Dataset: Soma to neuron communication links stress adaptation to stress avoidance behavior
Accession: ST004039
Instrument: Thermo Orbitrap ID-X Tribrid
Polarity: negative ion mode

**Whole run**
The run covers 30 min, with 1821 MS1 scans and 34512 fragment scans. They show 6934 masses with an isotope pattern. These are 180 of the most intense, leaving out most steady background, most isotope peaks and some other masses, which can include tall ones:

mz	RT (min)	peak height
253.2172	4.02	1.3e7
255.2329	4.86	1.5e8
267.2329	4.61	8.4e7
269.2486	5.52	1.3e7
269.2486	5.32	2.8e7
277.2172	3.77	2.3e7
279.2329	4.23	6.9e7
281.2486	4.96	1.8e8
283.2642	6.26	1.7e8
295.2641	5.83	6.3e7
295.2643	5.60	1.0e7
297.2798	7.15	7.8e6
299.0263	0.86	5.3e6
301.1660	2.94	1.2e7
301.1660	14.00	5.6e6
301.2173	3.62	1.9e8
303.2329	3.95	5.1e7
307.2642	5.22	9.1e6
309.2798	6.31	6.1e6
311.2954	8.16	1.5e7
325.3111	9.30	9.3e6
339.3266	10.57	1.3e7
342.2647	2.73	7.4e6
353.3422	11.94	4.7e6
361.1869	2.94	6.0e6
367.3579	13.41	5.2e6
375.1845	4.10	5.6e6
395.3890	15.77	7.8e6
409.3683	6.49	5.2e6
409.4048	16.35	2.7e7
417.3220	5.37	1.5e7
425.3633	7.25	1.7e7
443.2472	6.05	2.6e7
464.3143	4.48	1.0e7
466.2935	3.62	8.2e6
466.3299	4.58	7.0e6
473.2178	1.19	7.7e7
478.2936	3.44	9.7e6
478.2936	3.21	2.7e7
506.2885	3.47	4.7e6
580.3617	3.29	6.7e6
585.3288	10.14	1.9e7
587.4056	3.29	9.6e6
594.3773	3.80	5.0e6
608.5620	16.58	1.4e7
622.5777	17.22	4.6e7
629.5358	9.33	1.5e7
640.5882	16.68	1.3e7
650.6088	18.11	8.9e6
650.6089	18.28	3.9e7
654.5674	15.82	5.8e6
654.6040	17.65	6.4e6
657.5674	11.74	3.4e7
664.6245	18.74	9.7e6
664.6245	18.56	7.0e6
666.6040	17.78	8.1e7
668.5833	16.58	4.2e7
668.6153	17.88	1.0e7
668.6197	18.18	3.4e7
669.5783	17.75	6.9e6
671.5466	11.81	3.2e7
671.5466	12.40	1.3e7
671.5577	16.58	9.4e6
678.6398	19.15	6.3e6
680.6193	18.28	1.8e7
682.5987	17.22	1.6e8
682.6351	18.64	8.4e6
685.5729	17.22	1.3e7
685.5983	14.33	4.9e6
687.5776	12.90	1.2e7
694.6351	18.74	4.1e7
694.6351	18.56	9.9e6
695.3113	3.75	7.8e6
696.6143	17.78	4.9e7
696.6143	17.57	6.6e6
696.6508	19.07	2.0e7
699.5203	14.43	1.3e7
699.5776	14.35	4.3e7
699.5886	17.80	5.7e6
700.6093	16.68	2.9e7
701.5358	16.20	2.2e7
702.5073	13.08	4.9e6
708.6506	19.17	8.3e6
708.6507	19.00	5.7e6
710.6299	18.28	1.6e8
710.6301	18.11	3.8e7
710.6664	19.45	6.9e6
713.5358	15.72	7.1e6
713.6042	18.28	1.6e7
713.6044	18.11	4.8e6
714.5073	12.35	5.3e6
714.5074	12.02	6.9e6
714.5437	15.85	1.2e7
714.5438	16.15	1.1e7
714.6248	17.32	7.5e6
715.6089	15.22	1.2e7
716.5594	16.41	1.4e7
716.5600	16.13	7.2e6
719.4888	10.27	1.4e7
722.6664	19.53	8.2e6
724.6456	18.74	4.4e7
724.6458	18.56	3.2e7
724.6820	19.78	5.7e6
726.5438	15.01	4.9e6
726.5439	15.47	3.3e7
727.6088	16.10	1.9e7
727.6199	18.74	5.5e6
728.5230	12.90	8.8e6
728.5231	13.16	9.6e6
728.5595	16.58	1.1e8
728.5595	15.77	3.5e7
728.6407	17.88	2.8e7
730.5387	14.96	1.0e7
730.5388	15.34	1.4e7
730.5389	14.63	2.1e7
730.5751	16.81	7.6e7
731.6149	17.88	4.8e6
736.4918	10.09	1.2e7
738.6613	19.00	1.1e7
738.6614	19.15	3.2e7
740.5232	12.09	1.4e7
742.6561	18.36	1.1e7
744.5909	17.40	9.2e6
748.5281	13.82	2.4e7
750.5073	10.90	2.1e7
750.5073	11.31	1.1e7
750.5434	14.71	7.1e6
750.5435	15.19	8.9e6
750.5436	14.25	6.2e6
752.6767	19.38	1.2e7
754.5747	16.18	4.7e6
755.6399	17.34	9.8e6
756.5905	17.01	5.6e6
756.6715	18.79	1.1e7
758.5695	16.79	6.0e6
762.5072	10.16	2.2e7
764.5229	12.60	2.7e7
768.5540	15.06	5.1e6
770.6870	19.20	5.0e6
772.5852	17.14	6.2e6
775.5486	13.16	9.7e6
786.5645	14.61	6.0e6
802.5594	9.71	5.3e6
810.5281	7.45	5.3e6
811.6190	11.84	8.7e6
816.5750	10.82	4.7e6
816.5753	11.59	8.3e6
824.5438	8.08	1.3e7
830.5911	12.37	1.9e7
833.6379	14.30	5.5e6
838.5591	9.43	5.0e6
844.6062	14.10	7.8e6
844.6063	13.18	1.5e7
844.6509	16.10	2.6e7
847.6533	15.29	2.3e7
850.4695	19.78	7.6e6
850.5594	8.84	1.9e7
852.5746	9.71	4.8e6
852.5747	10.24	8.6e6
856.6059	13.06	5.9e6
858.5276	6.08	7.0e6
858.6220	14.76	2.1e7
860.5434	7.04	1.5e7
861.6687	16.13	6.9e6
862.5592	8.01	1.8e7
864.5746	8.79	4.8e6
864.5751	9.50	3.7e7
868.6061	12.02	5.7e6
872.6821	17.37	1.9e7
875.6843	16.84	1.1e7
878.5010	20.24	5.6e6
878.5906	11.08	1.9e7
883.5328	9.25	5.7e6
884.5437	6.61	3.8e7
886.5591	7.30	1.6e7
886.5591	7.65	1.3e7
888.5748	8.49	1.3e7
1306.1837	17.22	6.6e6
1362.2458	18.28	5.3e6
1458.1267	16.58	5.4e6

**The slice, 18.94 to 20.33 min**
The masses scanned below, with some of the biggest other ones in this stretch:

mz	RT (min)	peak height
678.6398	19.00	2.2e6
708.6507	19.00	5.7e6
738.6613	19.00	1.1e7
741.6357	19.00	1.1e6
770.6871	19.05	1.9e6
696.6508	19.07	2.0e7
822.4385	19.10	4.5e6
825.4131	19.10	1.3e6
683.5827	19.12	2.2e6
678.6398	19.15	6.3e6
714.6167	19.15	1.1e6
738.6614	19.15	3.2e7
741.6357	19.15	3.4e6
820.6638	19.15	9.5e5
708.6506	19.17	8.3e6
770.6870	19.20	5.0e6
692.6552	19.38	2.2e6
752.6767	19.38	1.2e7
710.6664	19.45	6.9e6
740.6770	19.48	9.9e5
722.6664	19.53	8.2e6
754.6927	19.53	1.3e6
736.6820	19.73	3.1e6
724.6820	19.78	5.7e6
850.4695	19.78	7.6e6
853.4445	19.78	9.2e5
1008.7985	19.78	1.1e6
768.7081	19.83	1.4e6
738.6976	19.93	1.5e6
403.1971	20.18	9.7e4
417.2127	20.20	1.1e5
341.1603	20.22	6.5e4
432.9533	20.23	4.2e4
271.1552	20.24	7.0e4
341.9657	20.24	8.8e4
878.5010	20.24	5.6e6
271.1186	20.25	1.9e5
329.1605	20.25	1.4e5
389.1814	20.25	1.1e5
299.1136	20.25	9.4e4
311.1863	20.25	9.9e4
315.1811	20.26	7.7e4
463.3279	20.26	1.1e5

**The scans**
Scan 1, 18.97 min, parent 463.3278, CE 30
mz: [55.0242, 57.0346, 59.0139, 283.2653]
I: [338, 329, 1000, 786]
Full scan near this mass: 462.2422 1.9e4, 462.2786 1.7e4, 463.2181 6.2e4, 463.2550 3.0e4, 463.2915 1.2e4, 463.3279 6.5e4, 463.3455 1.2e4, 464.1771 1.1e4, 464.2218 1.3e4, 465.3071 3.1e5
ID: Ion formula C24H47O8-; adduct and structure open. Another ion of the same compound would help confirm this. Confidence 0.94.
Assigned peaks:
- 57.0346 = C3H5O-
- 59.0139 = C2H3O2-

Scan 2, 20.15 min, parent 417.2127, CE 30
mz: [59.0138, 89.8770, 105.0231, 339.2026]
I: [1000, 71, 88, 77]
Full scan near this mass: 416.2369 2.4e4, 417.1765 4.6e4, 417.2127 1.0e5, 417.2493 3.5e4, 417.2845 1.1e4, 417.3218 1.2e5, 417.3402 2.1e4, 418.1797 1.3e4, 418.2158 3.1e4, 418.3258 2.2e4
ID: Tentative composition C20H33O9-. Confidence 0.56. The spectrum may be mixed.
Assigned peaks:
- 59.0138 = C2H3O2-

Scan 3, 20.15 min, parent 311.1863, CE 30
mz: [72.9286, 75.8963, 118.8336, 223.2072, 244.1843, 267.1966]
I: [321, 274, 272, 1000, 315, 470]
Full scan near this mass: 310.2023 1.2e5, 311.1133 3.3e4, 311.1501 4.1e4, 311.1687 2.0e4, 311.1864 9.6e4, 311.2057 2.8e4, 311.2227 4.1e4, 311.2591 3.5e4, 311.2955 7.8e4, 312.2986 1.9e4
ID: Tentative composition C17H27O5-. Confidence 0.65. The spectrum may be mixed.
Assigned peaks:
- 223.2072 = C15H27O- (C2O4 lost)
- 267.1966 = C16H27O3- (CO2 lost)

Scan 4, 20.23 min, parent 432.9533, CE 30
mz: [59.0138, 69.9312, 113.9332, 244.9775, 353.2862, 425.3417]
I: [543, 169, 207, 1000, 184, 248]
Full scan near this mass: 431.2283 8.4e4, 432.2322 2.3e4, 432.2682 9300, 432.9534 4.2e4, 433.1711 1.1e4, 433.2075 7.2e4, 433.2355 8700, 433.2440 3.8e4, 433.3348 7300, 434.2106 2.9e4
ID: Likely inorganic or metal-containing ion. This scan alone may not settle the call. Confidence 0.78. The spectrum may be mixed.

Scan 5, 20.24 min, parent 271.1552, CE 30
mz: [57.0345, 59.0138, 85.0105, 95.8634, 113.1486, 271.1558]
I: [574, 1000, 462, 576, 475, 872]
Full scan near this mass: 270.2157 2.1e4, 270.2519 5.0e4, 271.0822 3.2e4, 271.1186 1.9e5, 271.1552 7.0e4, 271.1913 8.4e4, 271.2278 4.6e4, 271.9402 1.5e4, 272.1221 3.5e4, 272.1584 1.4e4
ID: Tentative composition C14H23O5-. This scan alone may not settle the call. Confidence 0.76. The spectrum may be mixed.
Assigned peaks:
- 57.0345 = C3H5O-
- 59.0138 = C2H3O2-
- 271.1558 = C14H23O5- (precursor)

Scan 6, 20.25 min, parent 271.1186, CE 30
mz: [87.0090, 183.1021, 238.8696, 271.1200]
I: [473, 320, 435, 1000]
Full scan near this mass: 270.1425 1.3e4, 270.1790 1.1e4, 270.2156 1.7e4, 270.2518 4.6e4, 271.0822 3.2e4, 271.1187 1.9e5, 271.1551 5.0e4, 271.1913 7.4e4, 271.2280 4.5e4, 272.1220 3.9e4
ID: Tentative composition C13H19O6-. Confidence 0.79. The spectrum may be mixed.
Assigned peaks:
- 87.0090 = C3H3O3-
- 183.1021 = C10H15O3- (C3H4O3 lost)
- 271.1200 = C13H19O6- (precursor)

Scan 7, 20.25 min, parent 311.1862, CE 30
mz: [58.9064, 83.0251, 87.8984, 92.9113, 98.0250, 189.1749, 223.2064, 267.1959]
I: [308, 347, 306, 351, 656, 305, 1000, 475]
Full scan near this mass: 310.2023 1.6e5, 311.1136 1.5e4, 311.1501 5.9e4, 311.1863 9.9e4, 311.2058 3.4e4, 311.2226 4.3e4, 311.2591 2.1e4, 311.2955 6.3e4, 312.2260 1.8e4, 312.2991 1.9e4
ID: Ion formula C17H27O5-; adduct and structure open. This scan alone may not settle the call. The spectrum may be mixed.

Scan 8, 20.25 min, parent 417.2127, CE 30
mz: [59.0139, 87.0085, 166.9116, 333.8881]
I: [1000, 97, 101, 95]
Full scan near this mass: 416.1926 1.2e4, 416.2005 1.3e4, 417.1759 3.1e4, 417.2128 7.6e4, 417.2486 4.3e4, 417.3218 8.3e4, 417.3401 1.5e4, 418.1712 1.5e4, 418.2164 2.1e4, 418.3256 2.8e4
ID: Tentative composition C20H33O9-. Confidence 0.85. The spectrum may be mixed.
Assigned peaks:
- 59.0139 = C2H3O2-
- 87.0085 = C3H3O3-

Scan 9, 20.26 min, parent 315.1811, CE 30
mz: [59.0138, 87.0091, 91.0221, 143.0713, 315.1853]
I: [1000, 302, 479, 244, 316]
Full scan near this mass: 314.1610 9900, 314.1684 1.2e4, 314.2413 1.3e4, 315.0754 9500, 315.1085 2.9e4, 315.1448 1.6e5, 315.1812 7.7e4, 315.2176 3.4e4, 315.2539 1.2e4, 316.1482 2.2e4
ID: Tentative composition C16H27O6-. This scan alone may not settle the call. Confidence 0.88. The spectrum may be mixed.
Assigned peaks:
- 59.0138 = C2H3O2-
- 87.0091 = C3H3O3-
- 143.0713 = C7H11O3-

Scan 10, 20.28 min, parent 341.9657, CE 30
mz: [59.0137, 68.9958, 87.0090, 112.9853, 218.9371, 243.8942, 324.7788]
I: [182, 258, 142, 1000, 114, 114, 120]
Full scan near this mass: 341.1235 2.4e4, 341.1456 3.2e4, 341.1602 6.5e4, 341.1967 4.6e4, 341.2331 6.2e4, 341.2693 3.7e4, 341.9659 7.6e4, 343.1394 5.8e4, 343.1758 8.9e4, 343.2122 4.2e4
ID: No confident formula. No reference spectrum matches. The spectrum may be mixed.

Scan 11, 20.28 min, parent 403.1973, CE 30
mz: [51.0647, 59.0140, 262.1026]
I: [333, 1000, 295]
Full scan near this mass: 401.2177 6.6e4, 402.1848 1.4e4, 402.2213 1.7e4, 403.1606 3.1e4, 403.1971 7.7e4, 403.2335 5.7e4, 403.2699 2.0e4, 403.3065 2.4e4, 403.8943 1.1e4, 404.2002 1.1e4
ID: Ion formula C19H31O9-; adduct and structure open. This scan alone may not settle the call. Confidence 0.98. The spectrum may be mixed.
Assigned peaks:
- 59.0140 = C2H3O2-

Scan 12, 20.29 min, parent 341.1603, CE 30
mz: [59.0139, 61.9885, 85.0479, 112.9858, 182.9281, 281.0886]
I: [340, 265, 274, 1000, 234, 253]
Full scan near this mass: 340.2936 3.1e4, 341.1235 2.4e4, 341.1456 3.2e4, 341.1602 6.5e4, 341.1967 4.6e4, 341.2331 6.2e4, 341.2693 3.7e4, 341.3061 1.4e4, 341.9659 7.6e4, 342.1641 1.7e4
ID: Tentative composition C17H25O7-. Another ion of the same compound would help confirm this. Some main peaks are unassigned, so the spectrum may be mixed. The spectrum may be mixed.

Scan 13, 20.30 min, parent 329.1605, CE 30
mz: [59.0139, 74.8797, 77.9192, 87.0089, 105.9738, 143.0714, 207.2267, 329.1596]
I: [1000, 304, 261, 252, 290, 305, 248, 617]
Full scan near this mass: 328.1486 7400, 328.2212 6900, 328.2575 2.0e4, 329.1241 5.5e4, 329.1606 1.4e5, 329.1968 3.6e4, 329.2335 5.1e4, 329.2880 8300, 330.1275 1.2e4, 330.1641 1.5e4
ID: Tentative composition C16H25O7-. This scan alone may not settle the call. Confidence 0.81. The spectrum may be mixed.
Assigned peaks:
- 59.0139 = C2H3O2-
- 87.0089 = C3H3O3-
- 143.0714 = C7H11O3-
- 329.1596 = C16H25O7- (precursor)

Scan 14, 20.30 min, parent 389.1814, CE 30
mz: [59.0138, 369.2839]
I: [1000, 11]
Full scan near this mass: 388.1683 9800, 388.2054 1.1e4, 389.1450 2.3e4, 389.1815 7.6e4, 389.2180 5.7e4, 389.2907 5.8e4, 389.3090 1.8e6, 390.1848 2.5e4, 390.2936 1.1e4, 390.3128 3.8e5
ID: Tentative composition C18H29O9-. Confidence 0.67. The spectrum may be mixed.
Assigned peaks:
- 59.0138 = C2H3O2-

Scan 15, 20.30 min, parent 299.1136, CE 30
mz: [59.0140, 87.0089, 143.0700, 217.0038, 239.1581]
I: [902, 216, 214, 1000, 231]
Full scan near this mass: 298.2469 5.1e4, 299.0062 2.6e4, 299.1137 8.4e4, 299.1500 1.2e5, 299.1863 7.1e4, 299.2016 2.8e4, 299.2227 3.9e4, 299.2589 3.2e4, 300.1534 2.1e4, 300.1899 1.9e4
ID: Tentative composition C14H19O7-. This scan alone may not settle the call. The spectrum may be mixed.

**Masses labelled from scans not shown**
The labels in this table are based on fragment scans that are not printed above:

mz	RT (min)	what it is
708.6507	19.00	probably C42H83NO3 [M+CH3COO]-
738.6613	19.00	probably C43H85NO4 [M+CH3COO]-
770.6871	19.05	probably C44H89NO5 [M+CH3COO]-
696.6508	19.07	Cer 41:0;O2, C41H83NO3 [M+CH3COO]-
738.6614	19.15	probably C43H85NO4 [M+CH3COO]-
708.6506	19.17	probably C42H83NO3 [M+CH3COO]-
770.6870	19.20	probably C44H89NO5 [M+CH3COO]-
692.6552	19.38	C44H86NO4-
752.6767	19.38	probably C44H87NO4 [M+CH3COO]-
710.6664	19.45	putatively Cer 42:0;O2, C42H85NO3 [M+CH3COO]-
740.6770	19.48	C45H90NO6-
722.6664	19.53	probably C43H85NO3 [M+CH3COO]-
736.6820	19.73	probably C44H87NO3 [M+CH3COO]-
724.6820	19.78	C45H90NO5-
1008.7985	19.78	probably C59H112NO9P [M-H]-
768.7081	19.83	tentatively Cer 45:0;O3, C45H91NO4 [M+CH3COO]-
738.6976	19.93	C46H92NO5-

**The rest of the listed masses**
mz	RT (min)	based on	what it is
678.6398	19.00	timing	probably [M-H]- of the molecule that gives 738.6613 (C43H85NO4)
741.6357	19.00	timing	probably [M+NO3]- of the molecule that gives 738.6613 (C43H85NO4)
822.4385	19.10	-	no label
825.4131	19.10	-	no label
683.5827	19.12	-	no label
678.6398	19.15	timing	probably [M-H]- of the molecule that gives 738.6614 (C43H85NO4)
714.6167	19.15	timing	probably [M+Cl]- of the molecule that gives 738.6614 (C43H85NO4)
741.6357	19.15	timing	probably [M+NO3]- of the molecule that gives 738.6614 (C43H85NO4)
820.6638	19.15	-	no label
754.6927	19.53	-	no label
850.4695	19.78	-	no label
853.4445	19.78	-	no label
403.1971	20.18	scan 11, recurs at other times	probably C19H31O9- (the spectrum may be mixed) (perhaps background, or a peak's tail)
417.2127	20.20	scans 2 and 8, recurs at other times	tentatively C20H33O9- (the spectrum may be mixed) (perhaps background, or a peak's tail)
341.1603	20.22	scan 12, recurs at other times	tentatively C17H25O7- (the spectrum may be mixed) (perhaps background, or a peak's tail)
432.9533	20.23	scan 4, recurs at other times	probably an inorganic or metal-containing ion (perhaps background, or a peak's tail)
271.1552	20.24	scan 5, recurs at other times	tentatively C14H23O5- (the spectrum may be mixed) (perhaps background, or a peak's tail)
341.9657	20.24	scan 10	no label
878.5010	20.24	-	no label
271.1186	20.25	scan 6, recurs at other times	tentatively C13H19O6- (the spectrum may be mixed) (perhaps background, or a peak's tail)
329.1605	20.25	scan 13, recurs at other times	tentatively C16H25O7- (the spectrum may be mixed) (perhaps background, or a peak's tail)
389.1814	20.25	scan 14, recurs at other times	tentatively C18H29O9- (the spectrum may be mixed) (perhaps background, or a peak's tail)
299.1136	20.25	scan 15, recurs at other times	tentatively C14H19O7- (the spectrum may be mixed) (perhaps background, or a peak's tail)
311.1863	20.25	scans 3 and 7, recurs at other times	tentatively C17H27O5- (the spectrum may be mixed) (perhaps background, or a peak's tail)
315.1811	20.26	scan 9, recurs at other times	tentatively C16H27O6- (the spectrum may be mixed) (perhaps background, or a peak's tail)
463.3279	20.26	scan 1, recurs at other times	probably C24H47O8- (perhaps background, or a peak's tail)

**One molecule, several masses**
- At 19.00 min, 3 masses probably come from one molecule, C43H85NO4: 738.6613 [M+CH3COO]-, 678.6398 [M-H]- and 741.6357 [M+NO3]-.
- At 19.15 min, 4 masses probably come from one molecule, C43H85NO4: 738.6614 [M+CH3COO]-, 678.6398 [M-H]-, 714.6167 [M+Cl]- and 741.6357 [M+NO3]-.